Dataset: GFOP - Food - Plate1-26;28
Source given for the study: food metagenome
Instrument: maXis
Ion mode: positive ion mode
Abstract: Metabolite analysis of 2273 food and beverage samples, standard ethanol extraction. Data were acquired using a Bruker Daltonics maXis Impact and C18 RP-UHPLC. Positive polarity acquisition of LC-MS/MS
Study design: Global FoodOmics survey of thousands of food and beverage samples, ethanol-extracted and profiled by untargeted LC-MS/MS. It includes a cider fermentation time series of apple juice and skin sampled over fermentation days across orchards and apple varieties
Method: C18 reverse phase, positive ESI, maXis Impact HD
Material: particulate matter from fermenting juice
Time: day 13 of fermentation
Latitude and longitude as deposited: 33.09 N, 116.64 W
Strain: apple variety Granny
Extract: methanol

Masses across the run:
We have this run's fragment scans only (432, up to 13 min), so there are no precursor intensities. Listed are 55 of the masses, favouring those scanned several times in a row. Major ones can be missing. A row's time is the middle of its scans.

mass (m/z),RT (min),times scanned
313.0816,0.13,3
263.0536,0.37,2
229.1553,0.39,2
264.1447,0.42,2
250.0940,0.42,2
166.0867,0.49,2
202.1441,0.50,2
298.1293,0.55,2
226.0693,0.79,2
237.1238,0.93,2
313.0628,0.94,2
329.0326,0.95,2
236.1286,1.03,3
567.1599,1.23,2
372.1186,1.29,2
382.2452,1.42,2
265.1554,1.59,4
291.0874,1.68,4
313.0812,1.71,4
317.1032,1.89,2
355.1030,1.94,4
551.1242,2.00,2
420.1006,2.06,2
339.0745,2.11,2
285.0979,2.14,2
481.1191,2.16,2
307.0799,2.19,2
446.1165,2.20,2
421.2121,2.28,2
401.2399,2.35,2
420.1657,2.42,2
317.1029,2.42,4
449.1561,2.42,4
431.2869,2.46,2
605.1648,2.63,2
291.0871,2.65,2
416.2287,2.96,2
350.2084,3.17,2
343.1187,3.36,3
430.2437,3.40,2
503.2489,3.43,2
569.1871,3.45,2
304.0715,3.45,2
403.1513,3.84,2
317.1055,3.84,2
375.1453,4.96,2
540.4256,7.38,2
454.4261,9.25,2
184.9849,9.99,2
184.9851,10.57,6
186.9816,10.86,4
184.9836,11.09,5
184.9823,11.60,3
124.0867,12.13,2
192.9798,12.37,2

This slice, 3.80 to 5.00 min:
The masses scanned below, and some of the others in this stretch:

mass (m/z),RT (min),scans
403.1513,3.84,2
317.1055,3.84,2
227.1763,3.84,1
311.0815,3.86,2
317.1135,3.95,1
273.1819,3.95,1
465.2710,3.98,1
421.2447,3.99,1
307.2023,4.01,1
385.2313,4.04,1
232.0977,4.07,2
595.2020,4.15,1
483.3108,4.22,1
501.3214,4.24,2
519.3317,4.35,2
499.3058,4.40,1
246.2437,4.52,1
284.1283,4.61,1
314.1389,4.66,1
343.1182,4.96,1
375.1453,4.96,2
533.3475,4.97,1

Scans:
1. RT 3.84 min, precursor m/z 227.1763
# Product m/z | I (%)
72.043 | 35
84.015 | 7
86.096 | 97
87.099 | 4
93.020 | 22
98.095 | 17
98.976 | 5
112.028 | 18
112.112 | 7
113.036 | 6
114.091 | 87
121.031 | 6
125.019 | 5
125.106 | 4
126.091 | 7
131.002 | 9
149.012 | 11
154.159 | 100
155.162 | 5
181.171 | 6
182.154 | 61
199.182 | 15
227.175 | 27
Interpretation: Composition C12H23N2O2+; not identified further. Estimated probability 1.00. Class: Carboxylic acids and derivatives.
Annotated peaks: 86.096 C5H12N+; 93.020 C5H3NO+•; 112.112 C7H14N+; 114.091 C6H12NO+; 125.106 C7H13N2+; 126.091 C7H12NO+; 154.159 C10H20N+ (loss of C2H3NO2); 182.154 C11H20NO+ (loss of CH3NO); 227.175 precursor

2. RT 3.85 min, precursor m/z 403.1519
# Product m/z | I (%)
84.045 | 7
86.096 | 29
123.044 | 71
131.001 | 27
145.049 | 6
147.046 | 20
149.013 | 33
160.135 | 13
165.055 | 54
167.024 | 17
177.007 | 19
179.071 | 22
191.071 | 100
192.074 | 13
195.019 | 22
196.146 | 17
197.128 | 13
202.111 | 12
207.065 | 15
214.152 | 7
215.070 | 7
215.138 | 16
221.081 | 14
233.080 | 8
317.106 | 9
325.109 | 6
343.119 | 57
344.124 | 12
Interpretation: Fragments with one fitting formula: 86.096 C5H12N+. No formula scored well. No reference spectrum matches.

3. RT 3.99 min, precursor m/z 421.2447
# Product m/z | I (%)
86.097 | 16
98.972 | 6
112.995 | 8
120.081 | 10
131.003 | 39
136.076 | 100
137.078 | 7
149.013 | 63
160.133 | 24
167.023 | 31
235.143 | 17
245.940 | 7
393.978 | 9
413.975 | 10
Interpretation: Fragments with one fitting formula: 160.133 C8H18NO2+, 136.076 C8H10NO+, 86.097 C5H12N+. No formula scored well. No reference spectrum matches.

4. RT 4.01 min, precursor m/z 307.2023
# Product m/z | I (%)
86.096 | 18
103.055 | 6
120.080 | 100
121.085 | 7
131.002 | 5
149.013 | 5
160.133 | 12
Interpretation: C17H27N2O3+; most likely C17H26N2O3 as [M+H]+. No structure assigned. Estimated probability 0.99. Class: Carboxylic acids and derivatives.
Chance of each structure for C17H26N2O3 [M+H]+: CCOC(=O)C(CC(C)C)NC(=O)C(N)Cc1ccccc1 (in silico), p=20%; other, p=80%
Annotated peaks: 86.096 C5H12N+; 103.055 C8H7+; 120.080 C8H10N+; 160.133 C8H18NO2+

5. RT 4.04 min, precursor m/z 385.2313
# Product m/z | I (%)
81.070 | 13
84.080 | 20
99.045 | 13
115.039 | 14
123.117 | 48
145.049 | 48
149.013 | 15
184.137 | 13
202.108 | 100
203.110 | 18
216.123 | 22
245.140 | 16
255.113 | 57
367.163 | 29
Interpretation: Fragments with one fitting formula: 123.117 C9H15+, 115.039 C5H7O3+, 84.080 C5H10N+, 81.070 C6H9+. No formula scored well. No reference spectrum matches.

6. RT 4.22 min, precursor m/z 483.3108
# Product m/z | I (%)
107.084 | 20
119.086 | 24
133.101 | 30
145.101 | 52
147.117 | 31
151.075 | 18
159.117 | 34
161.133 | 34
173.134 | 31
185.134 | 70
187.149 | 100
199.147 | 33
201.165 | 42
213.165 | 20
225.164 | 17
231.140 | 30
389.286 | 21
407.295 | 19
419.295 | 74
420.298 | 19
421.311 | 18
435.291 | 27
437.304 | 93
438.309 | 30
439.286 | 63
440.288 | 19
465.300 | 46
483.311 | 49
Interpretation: Composition C30H43O5+; not identified further. Estimated probability 1.00.
Annotated peaks: 107.084 C8H11+; 119.086 C9H11+; 133.101 C10H13+; 145.101 C11H13+; 147.117 C11H15+; 151.075 C9H11O2+; 159.117 C12H15+; 199.147 C15H19+; 225.164 C17H21+; 407.295 C28H39O2+ (loss of C2H4O3); 419.295 C29H39O2+ (loss of CH2O2 + H2O); 421.311 C29H41O2+ (loss of CH2O3); 437.304 C29H41O3+ (loss of CH2O2); 465.300 C30H41O4+ (loss of H2O); 483.311 precursor

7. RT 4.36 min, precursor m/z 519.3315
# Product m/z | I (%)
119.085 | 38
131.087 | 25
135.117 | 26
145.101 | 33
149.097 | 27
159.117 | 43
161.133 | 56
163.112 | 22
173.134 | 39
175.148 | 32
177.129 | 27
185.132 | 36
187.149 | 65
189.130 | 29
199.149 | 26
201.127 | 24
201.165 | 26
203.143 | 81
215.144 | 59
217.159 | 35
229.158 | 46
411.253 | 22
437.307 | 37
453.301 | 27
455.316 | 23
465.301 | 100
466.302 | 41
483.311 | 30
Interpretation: C30H47O7+; most likely C30H46O7 as [M+H]+. No structure assigned. Estimated probability 0.97.
Annotated peaks: 119.085 C9H11+; 135.117 C10H15+; 145.101 C11H13+; 149.097 C10H13O+; 159.117 C12H15+; 161.133 C12H17+; 163.112 C11H15O+; 175.148 C13H19+; 185.132 C14H17+; 201.127 C14H17O+; 203.143 C14H19O+; 229.158 C16H21O+; 453.301 C29H41O4+; 455.316 C29H43O4+ (loss of CH2O2 + H2O); 465.301 C30H41O4+ (loss of 3 H2O); 483.311 C30H43O5+ (loss of 2 H2O)

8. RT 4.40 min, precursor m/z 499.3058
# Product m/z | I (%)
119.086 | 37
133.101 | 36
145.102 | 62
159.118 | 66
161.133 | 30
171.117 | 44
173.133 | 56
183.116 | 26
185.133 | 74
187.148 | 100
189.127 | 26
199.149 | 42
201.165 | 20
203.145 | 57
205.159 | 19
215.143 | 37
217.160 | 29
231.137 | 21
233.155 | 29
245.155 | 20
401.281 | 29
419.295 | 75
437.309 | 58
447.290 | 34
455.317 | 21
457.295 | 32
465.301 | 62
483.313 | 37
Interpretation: Precursor loses C2H2O to 457.295. Fragments with one fitting formula: 171.117 C13H15+, 161.133 C12H17+, 133.101 C10H13+, 119.086 C9H11+. No formula scored well. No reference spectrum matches.

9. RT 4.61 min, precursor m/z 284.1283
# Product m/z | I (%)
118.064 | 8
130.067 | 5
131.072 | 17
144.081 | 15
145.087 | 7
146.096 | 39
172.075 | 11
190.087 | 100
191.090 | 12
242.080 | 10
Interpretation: C17H18NO3+; most likely C17H17NO3 as [M+H]+. No structure assigned. Estimated probability 0.94.
Annotated peaks: 118.064 C8H8N+; 131.072 C9H9N+•; 144.081 C10H10N+; 146.096 C10H12N+; 172.075 C11H10NO+; 190.087 C11H12NO2+ (loss of C6H6O); 242.080 C14H12NO3+ (loss of C3H6)

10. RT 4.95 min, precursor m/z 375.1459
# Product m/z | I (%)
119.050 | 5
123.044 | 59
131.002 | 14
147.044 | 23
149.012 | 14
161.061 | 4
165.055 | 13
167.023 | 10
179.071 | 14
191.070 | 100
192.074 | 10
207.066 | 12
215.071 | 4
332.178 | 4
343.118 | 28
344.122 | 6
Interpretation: Precursor loses CH4O to 343.118. Fragments with one fitting formula: 123.044 C7H7O2+. No formula scored well. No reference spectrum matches.

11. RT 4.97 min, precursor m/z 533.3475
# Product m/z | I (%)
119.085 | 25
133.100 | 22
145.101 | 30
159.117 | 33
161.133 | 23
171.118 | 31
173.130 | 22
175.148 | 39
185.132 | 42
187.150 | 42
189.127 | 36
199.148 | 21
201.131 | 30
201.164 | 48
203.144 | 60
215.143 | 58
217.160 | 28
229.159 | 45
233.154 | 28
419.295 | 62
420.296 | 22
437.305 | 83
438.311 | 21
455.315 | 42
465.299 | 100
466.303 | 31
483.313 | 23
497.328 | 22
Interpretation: C31H49O7+; most likely C31H48O7 as [M+H]+. No structure assigned. Estimated probability 0.90.
Annotated peaks: 119.085 C9H11+; 133.100 C10H13+; 145.101 C11H13+; 159.117 C12H15+; 161.133 C12H17+; 175.148 C13H19+; 185.132 C14H17+; 189.127 C13H17O+; 199.148 C15H19+; 201.164 C15H21+; 215.143 C15H19O+; 229.159 C16H21O+; 233.154 C15H21O2+; 419.295 C29H39O2+; 437.305 C29H41O3+; 455.315 C29H43O4+ (loss of C2H6O3); 465.299 C30H41O4+

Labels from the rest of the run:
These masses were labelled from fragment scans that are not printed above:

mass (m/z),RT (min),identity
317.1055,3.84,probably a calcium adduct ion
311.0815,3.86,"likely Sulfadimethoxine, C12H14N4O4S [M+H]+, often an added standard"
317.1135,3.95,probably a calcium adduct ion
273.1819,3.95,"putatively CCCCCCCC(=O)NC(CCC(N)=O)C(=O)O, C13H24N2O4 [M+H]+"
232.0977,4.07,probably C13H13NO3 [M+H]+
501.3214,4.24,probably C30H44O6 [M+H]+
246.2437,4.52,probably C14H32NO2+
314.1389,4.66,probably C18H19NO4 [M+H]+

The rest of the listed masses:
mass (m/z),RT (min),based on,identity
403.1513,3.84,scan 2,not assigned
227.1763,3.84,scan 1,C12H23N2O2+
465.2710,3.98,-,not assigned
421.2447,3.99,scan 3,not assigned
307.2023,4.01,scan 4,probably C17H26N2O3 [M+H]+
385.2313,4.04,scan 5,not assigned
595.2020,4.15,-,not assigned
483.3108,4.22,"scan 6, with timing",probably [M+H-H2O]+ of the molecule that gives 501.3214 (C30H44O6)
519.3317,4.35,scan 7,probably C30H46O7 [M+H]+
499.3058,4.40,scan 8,not assigned
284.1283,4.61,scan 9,probably C17H17NO3 [M+H]+
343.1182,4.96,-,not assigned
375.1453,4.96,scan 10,not assigned
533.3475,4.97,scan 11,probably C31H48O7 [M+H]+

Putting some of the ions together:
- At 4.24 min, 2 masses probably come from one molecule, C30H44O6: 501.3214 [M+H]+ and 483.3108 [M+H-H2O]+.